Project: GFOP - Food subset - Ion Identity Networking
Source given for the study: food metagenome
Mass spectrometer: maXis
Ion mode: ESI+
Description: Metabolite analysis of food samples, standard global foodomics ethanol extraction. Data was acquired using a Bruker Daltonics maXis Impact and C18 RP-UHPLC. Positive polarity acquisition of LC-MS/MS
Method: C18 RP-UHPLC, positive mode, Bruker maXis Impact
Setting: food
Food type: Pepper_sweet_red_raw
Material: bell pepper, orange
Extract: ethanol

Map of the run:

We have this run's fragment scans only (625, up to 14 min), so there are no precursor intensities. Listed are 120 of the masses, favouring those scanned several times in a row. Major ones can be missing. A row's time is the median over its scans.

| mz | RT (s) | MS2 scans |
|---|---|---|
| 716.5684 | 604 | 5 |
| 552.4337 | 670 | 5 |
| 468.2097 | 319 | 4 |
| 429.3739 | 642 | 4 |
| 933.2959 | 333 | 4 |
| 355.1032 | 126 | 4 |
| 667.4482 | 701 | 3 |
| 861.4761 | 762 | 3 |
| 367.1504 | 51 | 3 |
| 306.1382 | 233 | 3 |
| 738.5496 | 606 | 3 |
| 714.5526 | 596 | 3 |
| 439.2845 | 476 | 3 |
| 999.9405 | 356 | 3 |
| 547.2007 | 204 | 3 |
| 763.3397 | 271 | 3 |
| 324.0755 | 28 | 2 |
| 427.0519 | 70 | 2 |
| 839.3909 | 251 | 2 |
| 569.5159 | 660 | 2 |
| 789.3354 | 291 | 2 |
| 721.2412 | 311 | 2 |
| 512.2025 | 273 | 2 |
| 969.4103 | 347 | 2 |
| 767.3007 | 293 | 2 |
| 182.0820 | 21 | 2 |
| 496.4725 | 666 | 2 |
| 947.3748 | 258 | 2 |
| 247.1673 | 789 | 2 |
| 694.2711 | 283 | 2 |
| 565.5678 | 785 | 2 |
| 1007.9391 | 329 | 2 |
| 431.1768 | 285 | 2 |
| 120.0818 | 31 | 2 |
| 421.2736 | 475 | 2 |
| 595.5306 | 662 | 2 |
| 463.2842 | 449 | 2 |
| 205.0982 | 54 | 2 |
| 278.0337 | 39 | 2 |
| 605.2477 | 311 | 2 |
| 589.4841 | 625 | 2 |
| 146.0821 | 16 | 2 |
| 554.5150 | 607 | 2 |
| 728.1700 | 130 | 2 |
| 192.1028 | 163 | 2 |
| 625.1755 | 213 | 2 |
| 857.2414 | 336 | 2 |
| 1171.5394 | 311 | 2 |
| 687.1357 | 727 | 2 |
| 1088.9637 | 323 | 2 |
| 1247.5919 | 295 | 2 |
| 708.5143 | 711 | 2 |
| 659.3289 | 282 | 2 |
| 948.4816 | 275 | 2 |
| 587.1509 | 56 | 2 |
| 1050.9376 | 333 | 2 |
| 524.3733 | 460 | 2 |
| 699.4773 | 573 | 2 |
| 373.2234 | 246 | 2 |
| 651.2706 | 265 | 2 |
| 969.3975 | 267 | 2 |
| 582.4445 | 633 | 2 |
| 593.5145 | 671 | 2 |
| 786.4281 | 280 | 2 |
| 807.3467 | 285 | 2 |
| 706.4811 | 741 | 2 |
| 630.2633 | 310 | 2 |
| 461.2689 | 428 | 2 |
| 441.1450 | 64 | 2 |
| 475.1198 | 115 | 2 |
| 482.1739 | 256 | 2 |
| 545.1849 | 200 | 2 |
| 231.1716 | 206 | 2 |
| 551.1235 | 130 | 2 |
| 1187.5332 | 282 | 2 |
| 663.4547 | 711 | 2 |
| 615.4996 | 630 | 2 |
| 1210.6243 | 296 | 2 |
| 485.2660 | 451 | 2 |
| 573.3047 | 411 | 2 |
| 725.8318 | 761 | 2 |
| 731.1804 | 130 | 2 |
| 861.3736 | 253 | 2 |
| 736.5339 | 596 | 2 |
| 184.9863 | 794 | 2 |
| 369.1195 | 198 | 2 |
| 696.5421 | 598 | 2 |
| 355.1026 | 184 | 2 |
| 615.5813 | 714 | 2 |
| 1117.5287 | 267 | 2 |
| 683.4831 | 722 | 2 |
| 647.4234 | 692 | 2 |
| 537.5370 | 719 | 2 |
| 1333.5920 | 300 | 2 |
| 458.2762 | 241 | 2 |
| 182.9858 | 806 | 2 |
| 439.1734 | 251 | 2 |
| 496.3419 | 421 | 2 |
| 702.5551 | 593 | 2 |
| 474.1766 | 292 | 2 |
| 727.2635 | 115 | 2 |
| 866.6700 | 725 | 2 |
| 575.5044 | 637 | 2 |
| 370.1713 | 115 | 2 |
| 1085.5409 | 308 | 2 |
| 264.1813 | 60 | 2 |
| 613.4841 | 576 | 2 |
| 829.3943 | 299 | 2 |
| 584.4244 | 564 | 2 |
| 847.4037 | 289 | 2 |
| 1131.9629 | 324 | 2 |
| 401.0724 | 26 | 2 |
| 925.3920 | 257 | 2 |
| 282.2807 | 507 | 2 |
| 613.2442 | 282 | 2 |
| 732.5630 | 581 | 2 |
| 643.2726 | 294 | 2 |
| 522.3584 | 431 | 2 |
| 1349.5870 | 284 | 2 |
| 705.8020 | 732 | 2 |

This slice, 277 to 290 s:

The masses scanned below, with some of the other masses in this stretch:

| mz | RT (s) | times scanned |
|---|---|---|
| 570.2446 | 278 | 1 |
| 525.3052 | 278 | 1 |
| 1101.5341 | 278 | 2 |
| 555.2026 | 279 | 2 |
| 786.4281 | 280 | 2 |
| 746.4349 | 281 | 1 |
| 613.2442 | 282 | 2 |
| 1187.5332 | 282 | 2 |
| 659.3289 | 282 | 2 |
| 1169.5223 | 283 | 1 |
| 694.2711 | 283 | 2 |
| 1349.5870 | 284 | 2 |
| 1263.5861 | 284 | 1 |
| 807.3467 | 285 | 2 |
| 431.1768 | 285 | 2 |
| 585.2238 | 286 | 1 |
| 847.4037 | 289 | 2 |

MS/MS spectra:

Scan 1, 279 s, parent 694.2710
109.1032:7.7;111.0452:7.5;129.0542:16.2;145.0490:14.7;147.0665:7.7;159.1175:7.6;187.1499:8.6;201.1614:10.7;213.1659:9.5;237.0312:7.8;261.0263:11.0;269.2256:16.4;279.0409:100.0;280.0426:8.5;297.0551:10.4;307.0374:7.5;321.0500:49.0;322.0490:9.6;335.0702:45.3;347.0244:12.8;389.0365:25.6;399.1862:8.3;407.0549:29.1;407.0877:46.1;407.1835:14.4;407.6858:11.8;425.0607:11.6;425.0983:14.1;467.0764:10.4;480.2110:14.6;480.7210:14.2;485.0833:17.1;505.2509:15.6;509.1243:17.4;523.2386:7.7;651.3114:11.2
Low-mass fragments fit 159.1175 C12H15+, 111.0452 C6H7O2+. Formula: undetermined. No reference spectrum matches.

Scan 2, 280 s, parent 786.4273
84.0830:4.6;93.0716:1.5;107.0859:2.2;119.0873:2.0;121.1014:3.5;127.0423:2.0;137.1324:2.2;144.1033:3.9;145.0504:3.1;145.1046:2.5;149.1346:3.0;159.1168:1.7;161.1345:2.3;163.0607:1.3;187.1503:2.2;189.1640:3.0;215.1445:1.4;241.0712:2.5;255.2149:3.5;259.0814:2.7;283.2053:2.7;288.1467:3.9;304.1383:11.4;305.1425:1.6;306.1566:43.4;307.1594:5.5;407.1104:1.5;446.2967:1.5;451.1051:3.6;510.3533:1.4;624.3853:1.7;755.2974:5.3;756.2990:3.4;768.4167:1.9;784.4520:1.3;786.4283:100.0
Low-mass fragments fit 161.1345 C12H17+, 144.1033 C7H14NO2+, 121.1014 C9H13+, 107.0859 C8H11+. Formula: undetermined. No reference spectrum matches.

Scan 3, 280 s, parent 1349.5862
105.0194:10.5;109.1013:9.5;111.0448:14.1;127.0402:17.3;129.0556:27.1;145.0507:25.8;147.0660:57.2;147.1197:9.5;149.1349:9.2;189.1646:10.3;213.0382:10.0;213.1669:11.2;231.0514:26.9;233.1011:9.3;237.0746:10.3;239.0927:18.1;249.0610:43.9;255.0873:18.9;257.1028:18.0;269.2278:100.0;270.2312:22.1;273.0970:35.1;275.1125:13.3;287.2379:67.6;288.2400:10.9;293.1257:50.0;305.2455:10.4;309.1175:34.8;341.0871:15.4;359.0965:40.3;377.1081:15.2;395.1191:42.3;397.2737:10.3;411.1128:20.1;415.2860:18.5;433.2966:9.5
Low-mass fragments fit 127.0402 C6H7O3+, 109.1013 C8H13+, 105.0194 C3H5O4+. Formula: undetermined. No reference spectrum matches.

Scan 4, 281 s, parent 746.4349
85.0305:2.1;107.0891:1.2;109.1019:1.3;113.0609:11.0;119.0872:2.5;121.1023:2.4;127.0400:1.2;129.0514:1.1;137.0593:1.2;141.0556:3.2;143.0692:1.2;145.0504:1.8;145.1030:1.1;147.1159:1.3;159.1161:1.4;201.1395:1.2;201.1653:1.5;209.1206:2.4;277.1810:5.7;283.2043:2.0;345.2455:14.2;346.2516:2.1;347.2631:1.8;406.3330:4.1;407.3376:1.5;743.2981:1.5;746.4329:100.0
Low-mass fragments fit 145.1030 C11H13+, 121.1023 C9H13+, 119.0872 C9H11+, 113.0609 C6H9O2+, 109.1019 C8H13+. Formula: undetermined. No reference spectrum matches.

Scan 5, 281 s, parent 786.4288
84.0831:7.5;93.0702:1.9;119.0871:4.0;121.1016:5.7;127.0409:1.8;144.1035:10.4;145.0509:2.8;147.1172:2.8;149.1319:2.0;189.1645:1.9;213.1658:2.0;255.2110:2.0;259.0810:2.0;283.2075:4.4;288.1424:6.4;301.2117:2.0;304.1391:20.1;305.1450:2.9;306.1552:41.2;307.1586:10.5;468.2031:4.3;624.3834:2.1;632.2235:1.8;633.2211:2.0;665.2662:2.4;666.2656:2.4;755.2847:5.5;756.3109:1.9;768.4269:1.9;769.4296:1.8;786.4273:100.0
Low-mass fragments fit 147.1172 C11H15+, 144.1035 C7H14NO2+, 121.1016 C9H13+, 119.0871 C9H11+. Formula: undetermined. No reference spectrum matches.

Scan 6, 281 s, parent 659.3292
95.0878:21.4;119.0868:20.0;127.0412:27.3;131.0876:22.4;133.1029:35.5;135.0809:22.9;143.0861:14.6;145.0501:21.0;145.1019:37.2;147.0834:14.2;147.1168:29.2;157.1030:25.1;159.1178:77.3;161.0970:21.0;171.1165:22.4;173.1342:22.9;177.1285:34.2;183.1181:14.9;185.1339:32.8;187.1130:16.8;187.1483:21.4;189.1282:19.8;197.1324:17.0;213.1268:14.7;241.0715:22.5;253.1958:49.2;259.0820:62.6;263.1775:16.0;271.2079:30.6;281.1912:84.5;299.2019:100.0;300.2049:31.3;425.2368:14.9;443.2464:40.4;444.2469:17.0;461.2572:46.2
Best ion formula, uncertain: C32H51O14+. Confidence 0.86.
Fragment ions:
119.0868: C9H11+
133.1029: C10H13+
135.0809: C9H11O+
143.0861: C11H11+
145.0501: C6H9O4+
145.1019: C11H13+
147.1168: C11H15+
157.1030: C12H13+
159.1178: C12H15+
161.0970: C11H13O+
173.1342: C13H17+
177.1285: C12H17O+
183.1181: C14H15+
185.1339: C14H17+
187.1130: C13H15O+
187.1483: C14H19+
189.1282: C13H17O+
241.0715: C11H13O6+
253.1958: C19H25+
259.0820: C11H15O7+
271.2079: C19H27O+
281.1912: C20H25O+
299.2019: C20H27O2+
461.2572: C26H37O7+

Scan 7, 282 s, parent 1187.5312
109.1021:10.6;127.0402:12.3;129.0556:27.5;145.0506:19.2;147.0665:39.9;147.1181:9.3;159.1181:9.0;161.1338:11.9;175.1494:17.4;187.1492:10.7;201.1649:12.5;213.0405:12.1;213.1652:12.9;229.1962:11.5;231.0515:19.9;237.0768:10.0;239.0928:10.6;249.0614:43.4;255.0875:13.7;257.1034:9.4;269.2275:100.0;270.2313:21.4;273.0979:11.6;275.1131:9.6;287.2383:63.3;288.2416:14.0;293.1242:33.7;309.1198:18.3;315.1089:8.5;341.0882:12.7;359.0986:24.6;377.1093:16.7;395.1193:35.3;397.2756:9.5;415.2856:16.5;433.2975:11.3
Low-mass fragments fit 161.1338 C12H17+, 159.1181 C12H15+, 147.1181 C11H15+, 127.0402 C6H7O3+, 109.1021 C8H13+. Formula: undetermined. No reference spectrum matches.

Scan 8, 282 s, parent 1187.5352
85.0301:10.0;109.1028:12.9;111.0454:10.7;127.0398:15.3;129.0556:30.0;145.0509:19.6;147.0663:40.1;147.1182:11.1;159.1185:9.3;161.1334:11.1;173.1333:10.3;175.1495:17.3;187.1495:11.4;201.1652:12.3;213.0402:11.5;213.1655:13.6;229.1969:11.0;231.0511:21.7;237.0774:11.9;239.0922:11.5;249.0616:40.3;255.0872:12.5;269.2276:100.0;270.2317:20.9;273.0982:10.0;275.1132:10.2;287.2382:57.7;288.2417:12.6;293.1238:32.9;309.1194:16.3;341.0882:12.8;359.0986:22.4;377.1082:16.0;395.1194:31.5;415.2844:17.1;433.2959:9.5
Low-mass fragments fit 173.1333 C13H17+, 161.1334 C12H17+, 159.1185 C12H15+, 147.1182 C11H15+, 111.0454 C6H7O2+, 109.1028 C8H13+. Formula: undetermined. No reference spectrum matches.

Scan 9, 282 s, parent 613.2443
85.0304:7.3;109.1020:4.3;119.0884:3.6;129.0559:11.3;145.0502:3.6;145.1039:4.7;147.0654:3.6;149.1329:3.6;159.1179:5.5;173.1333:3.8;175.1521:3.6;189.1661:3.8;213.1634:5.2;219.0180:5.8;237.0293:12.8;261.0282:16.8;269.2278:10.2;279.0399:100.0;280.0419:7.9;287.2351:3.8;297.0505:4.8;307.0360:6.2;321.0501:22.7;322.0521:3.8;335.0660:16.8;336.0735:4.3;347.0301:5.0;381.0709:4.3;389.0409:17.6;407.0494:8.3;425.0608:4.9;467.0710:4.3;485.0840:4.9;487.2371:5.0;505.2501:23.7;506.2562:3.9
Low-mass fragments fit 159.1179 C12H15+, 129.0559 C6H9O3+. Formula: undetermined. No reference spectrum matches.

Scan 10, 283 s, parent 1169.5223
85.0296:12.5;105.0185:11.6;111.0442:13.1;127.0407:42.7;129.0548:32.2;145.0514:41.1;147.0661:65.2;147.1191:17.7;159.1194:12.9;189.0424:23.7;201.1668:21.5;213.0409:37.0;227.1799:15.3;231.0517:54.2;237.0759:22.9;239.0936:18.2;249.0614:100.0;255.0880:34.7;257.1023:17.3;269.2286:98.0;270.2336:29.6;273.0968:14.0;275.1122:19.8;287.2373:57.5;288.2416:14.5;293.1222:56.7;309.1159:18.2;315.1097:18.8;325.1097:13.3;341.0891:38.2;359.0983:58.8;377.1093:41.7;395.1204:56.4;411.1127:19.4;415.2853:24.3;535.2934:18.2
Best ion formula, uncertain: C51H86NaO28+. This ion alone may not settle the call. Confidence 0.78.
Fragment ions:
85.0296: C4H5O2+
105.0185: C3H5O4+
111.0442: C6H7O2+
127.0407: C6H7O3+
129.0548: C6H9O3+
145.0514: C6H9O4+
147.0661: C6H11O4+
213.0409: C9H9O6+
231.0517: C9H11O7+
239.0936: C12H15O5+
249.0614: C9H13O8+
255.0880: C12H15O6+
269.2286: C20H29+
273.0968: C10H18NaO7+
275.1122: C10H20NaO7+
293.1222: C10H22NaO8+
315.1097: C14H19O8+
325.1097: C19H17O5+
341.0891: C15H17O9+

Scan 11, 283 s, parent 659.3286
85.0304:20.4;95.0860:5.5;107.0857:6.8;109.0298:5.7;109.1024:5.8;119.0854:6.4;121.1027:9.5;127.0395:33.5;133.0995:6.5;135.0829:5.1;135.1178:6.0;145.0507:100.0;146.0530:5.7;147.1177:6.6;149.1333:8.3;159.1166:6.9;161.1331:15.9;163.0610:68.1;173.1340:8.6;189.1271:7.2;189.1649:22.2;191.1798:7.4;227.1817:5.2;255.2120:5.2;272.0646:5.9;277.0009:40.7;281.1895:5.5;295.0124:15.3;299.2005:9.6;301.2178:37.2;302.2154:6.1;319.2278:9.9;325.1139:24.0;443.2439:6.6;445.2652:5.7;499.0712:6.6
C32H51O14+; most likely C32H50O14 as [M+H]+. No structure assigned. Confidence 0.93.
Fragment ions:
95.0860: C7H11+
107.0857: C8H11+
109.0298: C6H5O2+
109.1024: C8H13+
119.0854: C9H11+
121.1027: C9H13+
127.0395: C6H7O3+
135.1178: C10H15+
145.0507: C6H9O4+
147.1177: C11H15+
149.1333: C11H17+
161.1331: C12H17+
163.0610: C6H11O5+
173.1340: C13H17+
189.1649: C14H21+
191.1798: C14H23+
227.1817: C17H23+
255.2120: C19H27+
295.0124: C12H7O9+
301.2178: C20H29O2+
319.2278: C20H31O3+
325.1139: C12H21O10+
445.2652: C19H41O11+
Candidates for C32H50O14 [M+H]+, with the chance of each:
C=C1CC23CCC4C(C)(C(=O)O)CCCC4(C)C2CCC1(OOC1OC(CO)C(O)C(O)C1OC1OC(CO)C(O)C(O)C1O)C3: 0.45
CC1=CC23CCC4C(C)(C(=O)OC5OC(CO)C(O)C(OO)C5OC5OC(CO)C(O)C(O)C5O)CCCC4(C)C2CCC1(O)C3: 0.05
something else: 0.50

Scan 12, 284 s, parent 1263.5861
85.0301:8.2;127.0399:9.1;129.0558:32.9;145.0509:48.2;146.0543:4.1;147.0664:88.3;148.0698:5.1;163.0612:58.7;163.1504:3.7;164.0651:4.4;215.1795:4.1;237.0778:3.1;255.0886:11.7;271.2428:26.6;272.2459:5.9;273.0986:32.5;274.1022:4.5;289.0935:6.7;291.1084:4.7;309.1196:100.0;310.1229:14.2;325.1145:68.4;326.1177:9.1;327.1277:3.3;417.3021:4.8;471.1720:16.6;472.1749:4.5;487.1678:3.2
[M+H]+ of C56H94O31; a weak lead is C=CC(C)(CCC=C(C)CCC=C(C)CCC=C(C)COC1OC(COC2OC(C)C(O)C(O)C2O)C(O)C(O)C1OC1OC(CO)C(O)C(O)C1O)OC1OC(CO)C(OC2OC(CO)C(O)C(O)C2O)C(O)C1OC1OC(CO)C(O)C(O)C1O or something close to it. Confidence 0.51. Likely class: Prenol lipids.
Fragment ions:
127.0399: C6H7O3+
129.0558: C6H9O3+
145.0509: C6H9O4+
147.0664: C6H11O4+
163.0612: C6H11O5+
215.1795: C16H23+
255.0886: C12H15O6+
271.2428: C20H31+
273.0986: C12H17O7+
289.0935: C12H17O8+
291.1084: C12H19O8+
309.1196: C12H21O9+
325.1145: C12H21O10+
417.3021: C26H41O4+
471.1720: C18H31O14+

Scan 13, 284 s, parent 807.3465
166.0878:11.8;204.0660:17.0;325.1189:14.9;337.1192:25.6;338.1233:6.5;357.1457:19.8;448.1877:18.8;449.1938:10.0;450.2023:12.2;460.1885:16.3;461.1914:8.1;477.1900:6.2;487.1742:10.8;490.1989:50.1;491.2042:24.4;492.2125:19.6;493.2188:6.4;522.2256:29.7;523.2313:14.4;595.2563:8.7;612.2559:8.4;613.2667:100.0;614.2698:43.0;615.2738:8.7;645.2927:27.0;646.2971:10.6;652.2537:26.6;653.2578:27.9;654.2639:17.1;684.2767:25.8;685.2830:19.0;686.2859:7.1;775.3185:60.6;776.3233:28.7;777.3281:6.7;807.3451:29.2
[M+H]+ of C41H50N4O13; a weak lead is C=CC1=C(C)C(Cc2[nH]c(C3c4[nH]c(Cc5[nH]c(C=O)c(C)c5CCOC5OC(CO)C(O)C(O)C5O)c(C)c4C(=O)C3C(=O)OC)c(CCC(=O)O)c2C)NC1=O or something close to it. Confidence 0.62.
Fragment ions:
166.0878: C9H12NO2+
204.0660: C11H10NO3+
325.1189: C18H17N2O4+
337.1192: C19H17N2O4+
357.1457: C19H21N2O5+
448.1877: C25H26N3O5+
460.1885: C26H26N3O5+
477.1900: C23H29N2O9+
487.1742: C24H27N2O9+
490.1989: C27H28N3O6+
492.2125: C21H34NO12+
522.2256: C28H32N3O7+
652.2537: C33H38N3O11+
654.2639: C37H38N2O9+•
684.2767: C34H42N3O12+
685.2830: C38H41N2O10+
775.3185: C40H47N4O12+ loss of CH4O
807.3451: C41H51N4O13+ (precursor)

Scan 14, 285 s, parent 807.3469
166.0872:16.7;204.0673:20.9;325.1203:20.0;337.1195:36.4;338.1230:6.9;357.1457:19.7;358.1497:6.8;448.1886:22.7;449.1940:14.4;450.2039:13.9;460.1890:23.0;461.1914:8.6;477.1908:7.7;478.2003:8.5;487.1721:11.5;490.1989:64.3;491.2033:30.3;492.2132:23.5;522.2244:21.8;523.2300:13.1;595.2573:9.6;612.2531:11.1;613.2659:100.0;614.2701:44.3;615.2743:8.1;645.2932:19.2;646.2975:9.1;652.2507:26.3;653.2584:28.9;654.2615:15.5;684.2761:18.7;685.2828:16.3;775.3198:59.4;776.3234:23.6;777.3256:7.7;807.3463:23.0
C41H51N4O13+; most likely C41H50N4O13 as [M+H]+. No structure assigned. Confidence 0.92.
Fragment ions:
166.0872: C9H12NO2+
204.0673: C11H10NO3+
325.1203: C18H17N2O4+
337.1195: C19H17N2O4+
357.1457: C19H21N2O5+
448.1886: C25H26N3O5+
449.1940: C22H29N2O8+
450.2039: C25H28N3O5+
460.1890: C26H26N3O5+
477.1908: C23H29N2O9+
478.2003: C26H28N3O6+
490.1989: C27H28N3O6+
612.2531: C38H34N3O5+
652.2507: C33H38N3O11+
653.2584: C33H39N3O11+•
684.2761: C38H40N2O10+•
685.2828: C38H41N2O10+
775.3198: C40H47N4O12+ loss of CH4O
807.3463: C41H51N4O13+ (precursor)
Candidates for C41H50N4O13 [M+H]+, with the chance of each:
C=CC1=C(C)C(Cc2[nH]c(C3c4[nH]c(Cc5[nH]c(C=O)c(C)c5CCOC5OC(CO)C(O)C(O)C5O)c(C)c4C(=O)C3C(=O)OC)c(CCC(=O)O)c2C)NC1=O: 0.50
something else: 0.50

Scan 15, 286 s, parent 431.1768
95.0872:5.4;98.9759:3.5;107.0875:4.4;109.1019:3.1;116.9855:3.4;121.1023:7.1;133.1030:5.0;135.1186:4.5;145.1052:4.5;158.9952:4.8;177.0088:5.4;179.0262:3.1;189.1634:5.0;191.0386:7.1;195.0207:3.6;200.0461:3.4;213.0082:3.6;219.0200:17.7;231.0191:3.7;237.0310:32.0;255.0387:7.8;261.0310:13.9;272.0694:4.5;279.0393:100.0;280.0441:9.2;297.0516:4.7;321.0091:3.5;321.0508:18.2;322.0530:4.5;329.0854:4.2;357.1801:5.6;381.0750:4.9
Low-mass fragments fit 121.1023 C9H13+, 95.0872 C7H11+. Formula: undetermined. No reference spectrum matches.

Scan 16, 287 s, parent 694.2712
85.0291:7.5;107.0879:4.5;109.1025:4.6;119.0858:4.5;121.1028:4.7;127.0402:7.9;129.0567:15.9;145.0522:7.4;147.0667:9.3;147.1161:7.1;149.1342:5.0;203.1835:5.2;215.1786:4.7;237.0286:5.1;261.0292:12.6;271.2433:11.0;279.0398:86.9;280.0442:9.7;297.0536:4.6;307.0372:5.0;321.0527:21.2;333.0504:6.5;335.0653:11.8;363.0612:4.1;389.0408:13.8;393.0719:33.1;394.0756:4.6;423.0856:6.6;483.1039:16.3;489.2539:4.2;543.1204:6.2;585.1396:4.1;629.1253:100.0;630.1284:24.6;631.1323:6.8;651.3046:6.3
Low-mass fragments fit 149.1342 C11H17+, 127.0402 C6H7O3+, 85.0291 C4H5O2+. Formula: undetermined. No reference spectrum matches.

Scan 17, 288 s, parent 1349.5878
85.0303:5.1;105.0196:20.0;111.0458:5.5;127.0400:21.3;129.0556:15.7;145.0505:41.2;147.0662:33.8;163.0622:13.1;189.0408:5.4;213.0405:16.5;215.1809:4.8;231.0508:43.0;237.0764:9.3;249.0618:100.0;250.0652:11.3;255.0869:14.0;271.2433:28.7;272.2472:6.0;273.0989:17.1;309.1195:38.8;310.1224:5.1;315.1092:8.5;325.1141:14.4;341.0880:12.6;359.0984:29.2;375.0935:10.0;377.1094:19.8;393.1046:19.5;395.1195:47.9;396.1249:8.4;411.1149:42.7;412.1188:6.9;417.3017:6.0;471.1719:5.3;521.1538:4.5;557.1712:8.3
Low-mass fragments fit 111.0458 C6H7O2+, 105.0196 C3H5O4+. Formula: undetermined. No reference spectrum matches.

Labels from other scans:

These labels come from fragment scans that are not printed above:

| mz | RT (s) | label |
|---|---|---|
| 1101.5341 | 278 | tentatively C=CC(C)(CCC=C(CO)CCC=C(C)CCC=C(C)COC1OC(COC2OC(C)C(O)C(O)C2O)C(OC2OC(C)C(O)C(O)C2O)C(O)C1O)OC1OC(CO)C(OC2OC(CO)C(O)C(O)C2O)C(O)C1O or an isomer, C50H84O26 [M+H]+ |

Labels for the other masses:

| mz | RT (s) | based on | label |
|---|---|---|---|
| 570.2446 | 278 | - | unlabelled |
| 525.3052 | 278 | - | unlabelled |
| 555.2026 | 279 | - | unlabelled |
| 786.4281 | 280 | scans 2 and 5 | unlabelled |
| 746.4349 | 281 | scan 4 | unlabelled |
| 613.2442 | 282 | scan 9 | unlabelled |
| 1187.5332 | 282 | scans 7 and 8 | unlabelled |
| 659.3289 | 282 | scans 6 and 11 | probably C32H50O14 [M+H]+ |
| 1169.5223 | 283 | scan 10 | tentatively C51H86NaO28+ |
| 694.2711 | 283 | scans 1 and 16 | unlabelled |
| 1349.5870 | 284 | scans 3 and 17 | unlabelled |
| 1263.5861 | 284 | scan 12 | tentatively C=CC(C)(CCC=C(C)CCC=C(C)CCC=C(C)COC1OC(COC2OC(C)C(O)C(O)C2O)C(O)C(O)C1OC1OC(CO)C(O)C(O)C1O)OC1OC(CO)C(OC2OC(CO)C(O)C(O)C2O)C(O)C1OC1OC(CO)C(O)C(O)C1O or an isomer, C56H94O31 [M+H]+ |
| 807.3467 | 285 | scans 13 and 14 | tentatively C=CC1=C(C)C(Cc2[nH]c(C3c4[nH]c(Cc5[nH]c(C=O)c(C)c5CCOC5OC(CO)C(O)C(O)C5O)c(C)c4C(=O)C3C(=O)OC)c(CCC(=O)O)c2C)NC1=O or an isomer, C41H50N4O13 [M+H]+ |
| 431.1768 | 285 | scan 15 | unlabelled |
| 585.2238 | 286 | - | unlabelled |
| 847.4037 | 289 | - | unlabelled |